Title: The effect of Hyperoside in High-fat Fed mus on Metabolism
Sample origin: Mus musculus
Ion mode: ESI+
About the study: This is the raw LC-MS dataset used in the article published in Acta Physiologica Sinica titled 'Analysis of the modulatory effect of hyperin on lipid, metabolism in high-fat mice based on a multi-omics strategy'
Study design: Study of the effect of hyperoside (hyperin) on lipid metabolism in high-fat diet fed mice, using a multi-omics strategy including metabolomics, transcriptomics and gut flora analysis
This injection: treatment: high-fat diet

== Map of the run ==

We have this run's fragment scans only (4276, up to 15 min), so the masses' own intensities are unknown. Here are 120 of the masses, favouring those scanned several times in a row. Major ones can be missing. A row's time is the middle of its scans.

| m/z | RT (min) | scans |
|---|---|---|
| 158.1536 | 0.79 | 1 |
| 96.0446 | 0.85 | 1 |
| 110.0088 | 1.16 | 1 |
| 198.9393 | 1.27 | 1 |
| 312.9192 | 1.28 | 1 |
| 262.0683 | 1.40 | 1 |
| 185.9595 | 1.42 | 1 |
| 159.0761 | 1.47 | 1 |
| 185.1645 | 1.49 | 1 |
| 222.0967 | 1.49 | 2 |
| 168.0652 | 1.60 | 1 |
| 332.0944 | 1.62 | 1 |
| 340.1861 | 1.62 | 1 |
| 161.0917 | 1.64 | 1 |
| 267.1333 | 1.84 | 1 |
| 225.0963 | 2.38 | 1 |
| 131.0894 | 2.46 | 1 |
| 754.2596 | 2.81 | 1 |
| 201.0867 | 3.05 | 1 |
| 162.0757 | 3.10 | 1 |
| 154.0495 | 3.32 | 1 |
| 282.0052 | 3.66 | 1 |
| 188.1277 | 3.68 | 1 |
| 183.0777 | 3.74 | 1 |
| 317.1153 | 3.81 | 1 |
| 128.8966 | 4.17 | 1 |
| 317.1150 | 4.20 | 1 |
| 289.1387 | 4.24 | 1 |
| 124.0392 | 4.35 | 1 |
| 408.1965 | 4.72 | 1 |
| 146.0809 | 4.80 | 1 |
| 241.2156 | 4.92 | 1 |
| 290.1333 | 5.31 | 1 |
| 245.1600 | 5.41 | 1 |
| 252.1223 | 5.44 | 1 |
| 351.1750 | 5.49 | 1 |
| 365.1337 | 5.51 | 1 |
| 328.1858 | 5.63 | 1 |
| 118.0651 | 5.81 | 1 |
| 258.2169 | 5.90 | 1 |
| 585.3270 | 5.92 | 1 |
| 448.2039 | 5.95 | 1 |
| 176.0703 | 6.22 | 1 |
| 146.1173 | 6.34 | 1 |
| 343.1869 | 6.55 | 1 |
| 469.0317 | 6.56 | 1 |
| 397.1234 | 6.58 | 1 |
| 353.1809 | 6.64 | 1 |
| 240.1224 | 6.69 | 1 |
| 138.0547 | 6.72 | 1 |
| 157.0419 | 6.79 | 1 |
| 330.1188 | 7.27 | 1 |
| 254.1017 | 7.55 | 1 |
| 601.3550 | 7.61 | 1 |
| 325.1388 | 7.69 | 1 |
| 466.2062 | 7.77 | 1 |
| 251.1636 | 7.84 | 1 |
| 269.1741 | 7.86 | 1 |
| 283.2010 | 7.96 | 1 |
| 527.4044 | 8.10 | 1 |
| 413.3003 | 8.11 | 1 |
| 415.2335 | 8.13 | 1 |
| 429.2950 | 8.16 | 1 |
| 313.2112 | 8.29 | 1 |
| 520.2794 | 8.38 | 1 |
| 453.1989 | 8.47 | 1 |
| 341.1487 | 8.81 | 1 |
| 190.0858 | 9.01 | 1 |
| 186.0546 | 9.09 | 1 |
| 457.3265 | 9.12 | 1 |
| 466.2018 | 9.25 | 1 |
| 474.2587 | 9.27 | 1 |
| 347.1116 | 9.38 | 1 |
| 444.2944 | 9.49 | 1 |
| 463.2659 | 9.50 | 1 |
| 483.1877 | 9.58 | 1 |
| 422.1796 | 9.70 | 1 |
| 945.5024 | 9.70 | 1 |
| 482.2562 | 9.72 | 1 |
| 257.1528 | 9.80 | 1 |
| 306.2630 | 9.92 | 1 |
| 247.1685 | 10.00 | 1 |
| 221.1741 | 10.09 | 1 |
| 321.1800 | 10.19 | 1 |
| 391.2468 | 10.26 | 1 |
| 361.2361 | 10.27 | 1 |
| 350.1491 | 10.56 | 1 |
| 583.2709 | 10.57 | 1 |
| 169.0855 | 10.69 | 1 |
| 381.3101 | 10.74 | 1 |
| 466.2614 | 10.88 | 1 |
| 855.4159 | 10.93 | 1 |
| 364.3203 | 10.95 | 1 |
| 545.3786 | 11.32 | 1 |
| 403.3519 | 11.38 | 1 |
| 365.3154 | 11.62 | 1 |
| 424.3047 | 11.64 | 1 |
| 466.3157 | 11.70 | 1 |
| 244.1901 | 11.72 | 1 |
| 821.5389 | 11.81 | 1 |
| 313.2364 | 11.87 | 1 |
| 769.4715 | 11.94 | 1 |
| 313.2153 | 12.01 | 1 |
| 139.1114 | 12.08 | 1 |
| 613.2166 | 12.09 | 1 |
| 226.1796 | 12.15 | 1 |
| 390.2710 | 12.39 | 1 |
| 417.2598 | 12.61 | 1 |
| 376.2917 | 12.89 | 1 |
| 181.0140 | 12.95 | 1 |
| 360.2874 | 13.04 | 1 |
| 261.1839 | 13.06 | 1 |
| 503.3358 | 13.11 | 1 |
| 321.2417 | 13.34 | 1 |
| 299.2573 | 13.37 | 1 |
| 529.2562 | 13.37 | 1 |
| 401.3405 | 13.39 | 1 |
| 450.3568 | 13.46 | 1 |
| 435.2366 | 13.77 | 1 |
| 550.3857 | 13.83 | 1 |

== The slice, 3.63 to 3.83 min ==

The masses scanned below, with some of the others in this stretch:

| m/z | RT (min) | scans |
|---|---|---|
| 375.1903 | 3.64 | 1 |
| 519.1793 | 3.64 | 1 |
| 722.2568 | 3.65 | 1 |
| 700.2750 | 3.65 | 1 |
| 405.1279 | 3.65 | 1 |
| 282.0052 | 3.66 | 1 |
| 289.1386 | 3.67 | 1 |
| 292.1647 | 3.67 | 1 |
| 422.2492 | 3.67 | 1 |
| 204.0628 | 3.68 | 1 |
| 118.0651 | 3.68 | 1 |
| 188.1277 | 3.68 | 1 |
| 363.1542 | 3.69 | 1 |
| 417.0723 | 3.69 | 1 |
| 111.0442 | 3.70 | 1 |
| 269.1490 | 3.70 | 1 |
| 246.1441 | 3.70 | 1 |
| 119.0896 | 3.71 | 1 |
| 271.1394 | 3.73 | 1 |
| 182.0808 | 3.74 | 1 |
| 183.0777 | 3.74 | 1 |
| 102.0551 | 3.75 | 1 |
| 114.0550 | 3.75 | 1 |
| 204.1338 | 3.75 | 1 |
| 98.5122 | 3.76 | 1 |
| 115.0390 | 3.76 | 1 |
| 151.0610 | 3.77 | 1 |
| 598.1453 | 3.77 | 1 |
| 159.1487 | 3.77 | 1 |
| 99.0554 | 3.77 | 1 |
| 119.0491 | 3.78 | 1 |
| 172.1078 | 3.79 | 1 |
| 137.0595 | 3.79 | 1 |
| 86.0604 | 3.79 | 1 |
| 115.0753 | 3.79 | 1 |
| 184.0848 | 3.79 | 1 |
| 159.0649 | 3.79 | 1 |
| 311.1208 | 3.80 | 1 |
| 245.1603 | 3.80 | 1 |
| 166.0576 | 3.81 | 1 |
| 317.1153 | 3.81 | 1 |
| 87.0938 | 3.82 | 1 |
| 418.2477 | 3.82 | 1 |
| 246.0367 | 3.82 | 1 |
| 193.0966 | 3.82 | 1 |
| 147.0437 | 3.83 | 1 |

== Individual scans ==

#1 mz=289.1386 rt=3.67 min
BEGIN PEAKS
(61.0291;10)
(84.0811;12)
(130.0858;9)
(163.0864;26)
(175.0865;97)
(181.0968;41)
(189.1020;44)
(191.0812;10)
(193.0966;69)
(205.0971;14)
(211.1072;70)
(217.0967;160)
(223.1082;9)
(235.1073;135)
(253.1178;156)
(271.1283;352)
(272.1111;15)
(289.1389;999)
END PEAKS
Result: C12H21N2O6+; most likely C12H20N2O6 as [M+H]+. No structure assigned. Estimated probability 0.99. Likely class: Diazines.
Annotated peaks:
289.1389: C12H21N2O6+ (precursor)
271.1283: C12H19N2O5+
253.1178: C12H17N2O4+
235.1073: C12H15N2O3+
217.0967: C12H13N2O2+
211.1072: C10H15N2O3+
205.0971: C11H13N2O2+
193.0966: C10H13N2O2+
189.1020: C11H13N2O+
181.0968: C9H13N2O2+
175.0865: C10H11N2O+
163.0864: C9H11N2O+
Structure candidates for C12H20N2O6 [M+H]+, most likely first:
0.13 4-[6-(2,3,4-trihydroxybutyl)pyrazin-2-yl]butane-1,2,3-triol, OCC(O)C(O)Cc1cncc(CC(O)C(O)CO)n1
0.09 1-[5-(3,4-dihydroxybutyl)pyrazin-2-yl]butane-1,2,3,4-tetrol, OCC(O)CCc1cnc(C(O)C(O)C(O)CO)cn1
0.06 4-[5-(2,3,4-trihydroxybutyl)pyrazin-2-yl]butane-1,2,3-triol, OCC(O)C(O)Cc1cnc(CC(O)C(O)CO)cn1 (in silico)
0.03 1-[5-(4,4-dihydroxybutyl)pyrazin-2-yl]butane-1,2,3,4-tetrol, OCC(O)C(O)C(O)c1cnc(CCCC(O)O)cn1
0.69 something else

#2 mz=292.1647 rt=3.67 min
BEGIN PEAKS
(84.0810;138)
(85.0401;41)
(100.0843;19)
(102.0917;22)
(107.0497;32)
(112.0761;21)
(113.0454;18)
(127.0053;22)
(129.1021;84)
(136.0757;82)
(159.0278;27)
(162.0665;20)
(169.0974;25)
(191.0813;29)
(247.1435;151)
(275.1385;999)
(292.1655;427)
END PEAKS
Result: C15H22N3O3+; most likely C15H21N3O3 as [M+H]+. No structure assigned. Estimated probability 0.91.
Annotated peaks:
292.1655: C15H22N3O3+ (precursor)
275.1385: C15H19N2O3+
247.1435: C14H19N2O2+
136.0757: C8H10NO+
129.1021: C6H13N2O+
85.0401: C3H5N2O+
84.0810: C5H10N+

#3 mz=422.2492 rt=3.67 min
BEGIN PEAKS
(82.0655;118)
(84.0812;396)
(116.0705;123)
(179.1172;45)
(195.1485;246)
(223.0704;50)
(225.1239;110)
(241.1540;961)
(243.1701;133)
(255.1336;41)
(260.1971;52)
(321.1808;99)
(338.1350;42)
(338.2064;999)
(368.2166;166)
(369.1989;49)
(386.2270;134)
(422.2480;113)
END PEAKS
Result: C18H36N3O8+; most likely C18H35N3O8 as [M+H]+. No structure assigned. Estimated probability 0.93.
Annotated peaks:
422.2480: C18H36N3O8+ (precursor)
338.2064: C17H28N3O4+
321.1808: C17H25N2O4+
260.1971: C12H26N3O3+
243.1701: C12H23N2O3+
241.1540: C12H21N2O3+
225.1239: C11H17N2O3+
223.0704: C10H11N2O4+
195.1485: C11H19N2O+
179.1172: C10H15N2O+
116.0705: C5H10NO2+
84.0812: C5H10N+
82.0655: C5H8N+

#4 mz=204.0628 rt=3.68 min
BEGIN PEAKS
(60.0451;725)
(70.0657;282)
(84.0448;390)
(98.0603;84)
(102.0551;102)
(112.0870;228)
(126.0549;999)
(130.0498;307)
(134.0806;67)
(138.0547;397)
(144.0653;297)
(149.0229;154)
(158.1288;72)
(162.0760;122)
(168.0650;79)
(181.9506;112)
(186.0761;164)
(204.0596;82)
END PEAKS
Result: Ion formula probably C9H11NNaO3+. This ion alone may not settle the call. Estimated probability 0.83.
Annotated peaks:
168.0650: C8H10NO3+
149.0229: C8H5O3+
144.0653: C6H10NO3+
138.0547: C7H8NO2+
130.0498: C5H8NO3+
126.0549: C6H8NO2+
102.0551: C4H8NO2+
98.0603: C5H8NO+
84.0448: C4H6NO+
70.0657: C4H8N+
60.0451: C2H6NO+

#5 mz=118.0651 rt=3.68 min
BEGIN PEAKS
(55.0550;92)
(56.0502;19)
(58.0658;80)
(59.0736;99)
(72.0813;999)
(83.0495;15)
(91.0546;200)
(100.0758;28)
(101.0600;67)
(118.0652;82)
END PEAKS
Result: Ion formula C8H8N+; adduct and structure open.

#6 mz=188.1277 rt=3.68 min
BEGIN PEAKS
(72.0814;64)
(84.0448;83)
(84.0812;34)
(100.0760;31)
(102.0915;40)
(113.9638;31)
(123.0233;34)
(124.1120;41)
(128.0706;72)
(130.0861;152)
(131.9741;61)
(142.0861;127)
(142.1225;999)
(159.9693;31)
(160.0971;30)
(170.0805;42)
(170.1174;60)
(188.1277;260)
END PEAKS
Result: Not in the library, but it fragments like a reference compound (O=C(O)C1CCCN1CC(O)C(O)CO) offset by -31.9898 = -O2. That gives C9H17NO3 ([M+H]+). The formula is firmer than the structure.
Annotated peaks:
188.1277: C9H18NO3+ (precursor)
170.1174: C9H16NO2+
160.0971: C7H14NO3+
142.1225: C8H16NO+
142.0861: C7H12NO2+
128.0706: C6H10NO2+
124.1120: C8H14N+
100.0760: C5H10NO+
84.0812: C5H10N+

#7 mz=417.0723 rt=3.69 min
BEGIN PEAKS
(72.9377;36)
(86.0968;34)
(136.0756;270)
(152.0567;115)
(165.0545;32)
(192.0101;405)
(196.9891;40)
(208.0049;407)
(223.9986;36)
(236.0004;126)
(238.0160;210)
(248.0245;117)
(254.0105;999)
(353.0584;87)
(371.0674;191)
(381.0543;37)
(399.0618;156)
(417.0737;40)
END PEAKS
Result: Likely iron adduct ion: FeC18H21N2O6+. Estimated probability 0.69.

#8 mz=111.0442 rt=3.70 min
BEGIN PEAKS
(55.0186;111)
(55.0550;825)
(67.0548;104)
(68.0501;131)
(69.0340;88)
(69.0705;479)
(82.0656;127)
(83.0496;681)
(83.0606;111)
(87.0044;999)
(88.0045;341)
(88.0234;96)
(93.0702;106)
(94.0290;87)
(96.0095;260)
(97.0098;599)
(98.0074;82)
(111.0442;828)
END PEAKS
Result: Ion formula C6H7O2+; adduct and structure open. May be an in-source fragment.

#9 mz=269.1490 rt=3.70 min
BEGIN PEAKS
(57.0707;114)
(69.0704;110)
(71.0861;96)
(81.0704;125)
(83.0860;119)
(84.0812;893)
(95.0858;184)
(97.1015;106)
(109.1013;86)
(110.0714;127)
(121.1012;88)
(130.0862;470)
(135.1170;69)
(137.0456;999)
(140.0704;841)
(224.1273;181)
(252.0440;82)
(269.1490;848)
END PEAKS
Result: Ion formula probably C13H21N2O4+. The call may need more than this one scan. Estimated probability 0.59.
Annotated peaks:
269.1490: C13H21N2O4+ (precursor)
224.1273: C12H18NO3+
140.0704: C7H10NO2+
135.1170: C10H15+
130.0862: C6H12NO2+
121.1012: C9H13+
109.1013: C8H13+
97.1015: C7H13+
95.0858: C7H11+
84.0812: C5H10N+
83.0860: C6H11+
81.0704: C6H9+
71.0861: C5H11+
69.0704: C5H9+
57.0707: C4H9+

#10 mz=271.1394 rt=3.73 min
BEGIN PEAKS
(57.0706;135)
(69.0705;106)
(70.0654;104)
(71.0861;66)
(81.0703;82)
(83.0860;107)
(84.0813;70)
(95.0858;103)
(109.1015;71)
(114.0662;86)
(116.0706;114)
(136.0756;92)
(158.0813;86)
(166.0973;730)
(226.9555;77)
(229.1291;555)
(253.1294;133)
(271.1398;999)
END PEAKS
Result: Ion formula probably C11H19N4O4+. The call may need more than this one scan. Estimated probability 0.80.
Annotated peaks:
271.1398: C11H19N4O4+ (precursor)
253.1294: C11H17N4O3+
229.1291: C9H17N4O3+
166.0973: C8H12N3O+
158.0813: C7H12NO3+
136.0756: C8H10NO+
116.0706: C5H10NO2+
114.0662: C4H8N3O+
109.1015: C8H13+
95.0858: C7H11+
84.0813: C5H10N+
83.0860: C6H11+
81.0703: C6H9+
71.0861: C5H11+
70.0654: C4H8N+
69.0705: C5H9+
57.0706: C4H9+

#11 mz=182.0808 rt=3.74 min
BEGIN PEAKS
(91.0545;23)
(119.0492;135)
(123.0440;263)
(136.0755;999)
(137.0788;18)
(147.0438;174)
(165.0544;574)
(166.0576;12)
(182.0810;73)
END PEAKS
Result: C9H11NO3, seen as [M+H]+. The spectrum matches Tyrosine, C(=O)(O)C(N)Cc1ccc(O)cc1 (MSI level 2).
Annotated peaks:
182.0810: C9H12NO3+ (precursor)
165.0544: C9H9O3+
147.0438: C9H7O2+
136.0755: C8H10NO+
123.0440: C7H7O2+
119.0492: C8H7O+
91.0545: C7H7+

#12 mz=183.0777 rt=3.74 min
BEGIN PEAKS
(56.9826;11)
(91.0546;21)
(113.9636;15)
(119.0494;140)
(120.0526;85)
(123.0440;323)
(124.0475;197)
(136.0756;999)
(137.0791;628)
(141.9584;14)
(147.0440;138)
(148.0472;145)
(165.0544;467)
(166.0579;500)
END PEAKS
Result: Low-mass fragments fit 136.0756 C8H10NO+, 123.0440 C7H7O2+. Often a marker: 136.0756 (tyrosine immonium); isomers are possible.

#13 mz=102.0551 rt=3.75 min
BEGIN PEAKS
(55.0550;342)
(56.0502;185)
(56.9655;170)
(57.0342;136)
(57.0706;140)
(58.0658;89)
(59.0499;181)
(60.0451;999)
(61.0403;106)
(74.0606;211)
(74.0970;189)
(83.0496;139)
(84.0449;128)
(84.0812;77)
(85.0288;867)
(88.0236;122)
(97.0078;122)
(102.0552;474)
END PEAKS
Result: Ion formula C4H8NO2+; adduct and structure open. Estimated probability 0.99.
Annotated peaks:
102.0552: C4H8NO2+ (precursor)
85.0288: C4H5O2+
84.0449: C4H6NO+
74.0606: C3H8NO+
60.0451: C2H6NO+
59.0499: C3H7O+
58.0658: C3H8N+
57.0342: C3H5O+
56.0502: C3H6N+

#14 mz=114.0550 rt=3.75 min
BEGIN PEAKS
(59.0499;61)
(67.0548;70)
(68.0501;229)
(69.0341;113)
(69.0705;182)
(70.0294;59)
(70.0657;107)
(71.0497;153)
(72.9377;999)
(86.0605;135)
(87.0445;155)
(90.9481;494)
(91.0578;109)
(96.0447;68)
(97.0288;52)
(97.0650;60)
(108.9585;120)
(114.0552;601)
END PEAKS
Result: C5H8NO2+; most likely C5H7NO2 as [M+H]+. No structure assigned.

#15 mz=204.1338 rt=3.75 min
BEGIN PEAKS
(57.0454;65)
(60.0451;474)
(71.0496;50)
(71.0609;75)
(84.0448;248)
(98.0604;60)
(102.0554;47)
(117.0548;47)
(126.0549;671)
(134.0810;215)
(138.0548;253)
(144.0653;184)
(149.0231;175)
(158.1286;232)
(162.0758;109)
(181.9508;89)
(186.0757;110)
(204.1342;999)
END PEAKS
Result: Ion formula probably C8H18N3O3+. Estimated probability 0.74.
Annotated peaks:
204.1342: C8H18N3O3+ (precursor)
158.1286: C7H16N3O+
144.0653: C6H10NO3+
134.0810: C5H12NO3+
126.0549: C6H8NO2+
117.0548: C5H9O3+
102.0554: C4H8NO2+
98.0604: C5H8NO+
84.0448: C4H6NO+
71.0609: C3H7N2+
71.0496: C4H7O+
60.0451: C2H6NO+
57.0454: C2H5N2+

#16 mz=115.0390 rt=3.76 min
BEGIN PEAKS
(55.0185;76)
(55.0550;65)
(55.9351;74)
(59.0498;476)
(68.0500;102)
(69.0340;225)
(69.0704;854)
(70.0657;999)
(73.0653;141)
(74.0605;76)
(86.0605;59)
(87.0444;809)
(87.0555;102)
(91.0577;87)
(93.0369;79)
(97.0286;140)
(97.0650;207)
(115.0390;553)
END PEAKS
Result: Mass differences fit H2O to 97.0286, CO to 87.0444, CH2O2 to 69.0340. Low-mass fragments fit 97.0286 C5H5O2+, 87.0444 C4H7O2+.

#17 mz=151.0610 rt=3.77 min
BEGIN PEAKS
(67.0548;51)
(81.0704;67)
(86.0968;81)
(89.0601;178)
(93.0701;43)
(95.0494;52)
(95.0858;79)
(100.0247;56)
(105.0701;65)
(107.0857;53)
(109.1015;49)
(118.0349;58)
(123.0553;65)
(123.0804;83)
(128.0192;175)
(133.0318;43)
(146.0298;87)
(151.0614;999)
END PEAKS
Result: Ion formula probably C6H7N4O+. The call may need more than this one scan.

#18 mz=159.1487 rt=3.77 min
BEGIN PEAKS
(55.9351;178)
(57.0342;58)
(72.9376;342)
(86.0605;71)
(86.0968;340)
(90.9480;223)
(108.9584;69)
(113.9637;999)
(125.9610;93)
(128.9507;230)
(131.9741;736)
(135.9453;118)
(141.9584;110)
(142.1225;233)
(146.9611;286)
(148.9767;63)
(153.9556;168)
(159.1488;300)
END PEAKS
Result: Ion formula C8H19N2O+; adduct and structure open. Some main peaks are unassigned, so the spectrum may be mixed.

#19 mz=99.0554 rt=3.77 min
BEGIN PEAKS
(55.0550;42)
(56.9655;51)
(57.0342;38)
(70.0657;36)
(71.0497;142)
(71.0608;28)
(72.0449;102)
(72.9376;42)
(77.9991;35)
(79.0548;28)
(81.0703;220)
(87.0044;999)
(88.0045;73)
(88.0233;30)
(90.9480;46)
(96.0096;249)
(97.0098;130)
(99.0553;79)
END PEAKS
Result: Mass differences fit HCN to 72.0449.

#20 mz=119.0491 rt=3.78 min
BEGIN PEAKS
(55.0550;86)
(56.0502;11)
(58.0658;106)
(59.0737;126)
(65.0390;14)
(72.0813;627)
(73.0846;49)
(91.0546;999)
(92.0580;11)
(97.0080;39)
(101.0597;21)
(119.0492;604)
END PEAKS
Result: Ion formula C8H7O+; adduct and structure open. May be an in-source fragment. Estimated probability 0.97.
Annotated peaks:
119.0492: C8H7O+ (precursor)
91.0546: C7H7+

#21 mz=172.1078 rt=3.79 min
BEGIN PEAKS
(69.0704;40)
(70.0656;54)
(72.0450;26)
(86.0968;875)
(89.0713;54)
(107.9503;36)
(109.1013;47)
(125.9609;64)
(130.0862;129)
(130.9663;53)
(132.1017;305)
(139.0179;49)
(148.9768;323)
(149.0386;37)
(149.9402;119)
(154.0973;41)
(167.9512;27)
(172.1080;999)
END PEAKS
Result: C7H14N3O2+; most likely C7H13N3O2 as [M+H]+. No structure assigned. Estimated probability 0.78.
Annotated peaks:
172.1080: C7H14N3O2+ (precursor)
154.0973: C7H12N3O+
132.1017: C6H14NO2+
130.0862: C6H12NO2+
89.0713: C3H9N2O+
86.0968: C5H12N+
70.0656: C4H8N+
69.0704: C5H9+

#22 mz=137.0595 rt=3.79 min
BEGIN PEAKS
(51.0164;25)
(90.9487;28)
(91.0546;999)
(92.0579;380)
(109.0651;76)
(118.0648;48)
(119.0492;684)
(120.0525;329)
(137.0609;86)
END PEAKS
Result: Tentatively Phenylacetic acid, O=C(O)Cc1ccccc1 (C8H8O2, [M+H]+). Estimated probability 0.67.
Annotated peaks:
137.0609: C8H9O2+ (precursor)
119.0492: C8H7O+
109.0651: C7H9O+
91.0546: C7H7+
Structure candidates for C8H8O2 [M+H]+, most likely first:
0.67 Phenylacetic acid, O=C(O)Cc1ccccc1
0.05 2'-Hydroxyacetophenone, CC(=O)c1ccccc1O
0.04 3,4-Dihydroxystyrene, C=Cc1ccc(O)c(O)c1
0.24 something else

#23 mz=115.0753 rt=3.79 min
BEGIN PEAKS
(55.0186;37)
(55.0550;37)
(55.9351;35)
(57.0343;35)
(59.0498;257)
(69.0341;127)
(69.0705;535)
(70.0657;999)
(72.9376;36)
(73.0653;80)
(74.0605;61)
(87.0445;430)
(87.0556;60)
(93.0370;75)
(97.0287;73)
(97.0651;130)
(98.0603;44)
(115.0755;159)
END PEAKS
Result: Mass differences fit H2O to 97.0651, C2H4 to 87.0445, CH2O2 to 69.0705, C2H6O to 69.0341. Low-mass fragments fit 97.0651 C6H9O+, 87.0556 C3H7N2O+, 87.0445 C4H7O2+, 74.0605 C3H8NO+, 73.0653 C4H9O+.

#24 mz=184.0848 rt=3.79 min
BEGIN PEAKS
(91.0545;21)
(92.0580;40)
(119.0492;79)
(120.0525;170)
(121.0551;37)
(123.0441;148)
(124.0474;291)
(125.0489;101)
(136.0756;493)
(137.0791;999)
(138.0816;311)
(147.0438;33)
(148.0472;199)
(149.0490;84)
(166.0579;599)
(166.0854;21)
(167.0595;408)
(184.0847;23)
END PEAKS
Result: Mass differences fit NH3 to 167.0595. Low-mass fragments fit 136.0756 C8H10NO+, 123.0441 C7H7O2+. Often a marker: 136.0756 (tyrosine immonium); isomers are possible.

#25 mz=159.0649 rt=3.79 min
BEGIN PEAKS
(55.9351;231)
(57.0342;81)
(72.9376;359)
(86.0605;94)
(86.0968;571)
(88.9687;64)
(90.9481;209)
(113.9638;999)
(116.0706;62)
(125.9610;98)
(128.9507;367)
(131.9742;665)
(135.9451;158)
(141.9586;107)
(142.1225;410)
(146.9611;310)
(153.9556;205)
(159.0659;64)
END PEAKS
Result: Low-mass fragments fit 86.0605 C4H8NO+.

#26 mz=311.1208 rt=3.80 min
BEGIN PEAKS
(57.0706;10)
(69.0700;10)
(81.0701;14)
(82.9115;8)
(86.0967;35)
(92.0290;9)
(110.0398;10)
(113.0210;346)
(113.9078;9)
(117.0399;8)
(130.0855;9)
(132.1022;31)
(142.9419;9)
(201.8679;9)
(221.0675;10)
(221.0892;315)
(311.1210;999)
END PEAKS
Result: Ion formula probably C12H20N2NaO6+. Estimated probability 0.61.
Annotated peaks:
311.1210: C12H20N2NaO6+ (precursor)
221.0892: C9H14N2NaO3+
132.1022: C6H14NO2+
113.0210: C3H6NaO3+
86.0967: C5H12N+

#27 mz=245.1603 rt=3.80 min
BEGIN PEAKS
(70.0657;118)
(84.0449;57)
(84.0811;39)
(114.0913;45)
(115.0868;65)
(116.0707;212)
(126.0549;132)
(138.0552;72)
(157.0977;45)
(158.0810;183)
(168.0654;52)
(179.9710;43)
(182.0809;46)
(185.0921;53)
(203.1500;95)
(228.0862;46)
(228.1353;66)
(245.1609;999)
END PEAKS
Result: C10H21N4O3+; most likely C10H20N4O3 as [M+H]+. No structure assigned. Estimated probability 0.82.
Annotated peaks:
245.1609: C10H21N4O3+ (precursor)
203.1500: C8H19N4O2+
185.0921: C8H13N2O3+
158.0810: C7H12NO3+
157.0977: C7H13N2O2+
138.0552: C7H8NO2+
126.0549: C6H8NO2+
116.0707: C5H10NO2+
115.0868: C5H11N2O+
114.0913: C6H12NO+
84.0811: C5H10N+
84.0449: C4H6NO+
70.0657: C4H8N+
Structure candidates for C10H20N4O3 [M+H]+, most likely first:
0.14 CC(=O)NC(CCCNC(=N)N(C)C)C(=O)O (in silico)
0.06 CCNC(N)=NCCCC(NC(C)=O)C(=O)O
0.80 something else

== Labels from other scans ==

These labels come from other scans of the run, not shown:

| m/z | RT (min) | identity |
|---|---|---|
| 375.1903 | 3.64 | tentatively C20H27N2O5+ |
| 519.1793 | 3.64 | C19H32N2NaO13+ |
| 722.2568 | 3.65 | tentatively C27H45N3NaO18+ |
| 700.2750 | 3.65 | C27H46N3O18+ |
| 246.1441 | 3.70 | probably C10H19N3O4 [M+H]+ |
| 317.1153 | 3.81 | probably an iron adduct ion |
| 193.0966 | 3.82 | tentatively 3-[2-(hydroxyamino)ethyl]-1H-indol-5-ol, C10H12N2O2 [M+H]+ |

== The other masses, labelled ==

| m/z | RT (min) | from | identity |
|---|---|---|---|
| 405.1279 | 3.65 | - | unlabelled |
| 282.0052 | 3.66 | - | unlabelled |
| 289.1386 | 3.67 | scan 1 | probably C12H20N2O6 [M+H]+ |
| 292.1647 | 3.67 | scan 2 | probably C15H21N3O3 [M+H]+ |
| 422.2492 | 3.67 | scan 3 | probably C18H35N3O8 [M+H]+ |
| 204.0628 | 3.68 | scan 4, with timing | probably [M+Na]+ of the molecule that gives 182.0808 (putatively Tyrosine) |
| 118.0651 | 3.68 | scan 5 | probably C8H8N+ |
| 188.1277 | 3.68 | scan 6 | probably C9H17NO3 [M+H]+ |
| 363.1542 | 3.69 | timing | probably [2M+H]+ of the molecule that gives 182.0808 (putatively Tyrosine) |
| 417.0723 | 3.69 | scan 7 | probably an iron adduct ion |
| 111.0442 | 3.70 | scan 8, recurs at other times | probably C6H7O2+ (perhaps background, or a peak's tail) |
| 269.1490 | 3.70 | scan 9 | tentatively C13H21N2O4+ |
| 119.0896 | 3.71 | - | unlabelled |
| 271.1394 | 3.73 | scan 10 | tentatively C11H19N4O4+ |
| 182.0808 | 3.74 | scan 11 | putatively Tyrosine, C9H11NO3 [M+H]+ |
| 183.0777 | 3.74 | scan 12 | unlabelled |
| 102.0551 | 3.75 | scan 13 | C4H8NO2+ |
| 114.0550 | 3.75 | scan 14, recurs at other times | probably C5H7NO2 [M+H]+ (perhaps background, or a peak's tail) |
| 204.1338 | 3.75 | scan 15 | tentatively C8H18N3O3+ |
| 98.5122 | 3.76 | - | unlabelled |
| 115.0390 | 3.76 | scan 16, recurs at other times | unlabelled (perhaps background, or a peak's tail) |
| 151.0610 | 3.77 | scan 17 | tentatively C6H7N4O+ |
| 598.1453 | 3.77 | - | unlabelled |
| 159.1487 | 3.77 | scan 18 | probably C8H19N2O+ (the spectrum may be mixed) |
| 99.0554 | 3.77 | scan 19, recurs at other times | unlabelled (perhaps background, or a peak's tail) |
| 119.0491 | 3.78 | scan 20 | probably C8H7O+ |
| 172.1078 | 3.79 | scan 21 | probably C7H13N3O2 [M+H]+ |
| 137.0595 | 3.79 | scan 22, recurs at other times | tentatively Phenylacetic acid, C8H8O2 [M+H]+ (perhaps background, or a peak's tail) |
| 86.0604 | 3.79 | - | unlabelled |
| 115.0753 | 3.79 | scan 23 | unlabelled |
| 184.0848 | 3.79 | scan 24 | unlabelled |
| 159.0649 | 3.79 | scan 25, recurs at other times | unlabelled (perhaps background, or a peak's tail) |
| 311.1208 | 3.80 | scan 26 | tentatively C12H20N2NaO6+ |
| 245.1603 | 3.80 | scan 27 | probably C10H20N4O3 [M+H]+ |
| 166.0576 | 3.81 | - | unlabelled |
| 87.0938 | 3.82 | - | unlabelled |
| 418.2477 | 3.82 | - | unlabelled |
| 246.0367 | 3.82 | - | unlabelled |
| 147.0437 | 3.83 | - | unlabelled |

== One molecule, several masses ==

- At 3.74 min, 3 masses probably come from one molecule, putatively Tyrosine (C9H11NO3): 182.0808 [M+H]+, 204.0628 [M+Na]+ and 363.1542 [2M+H]+.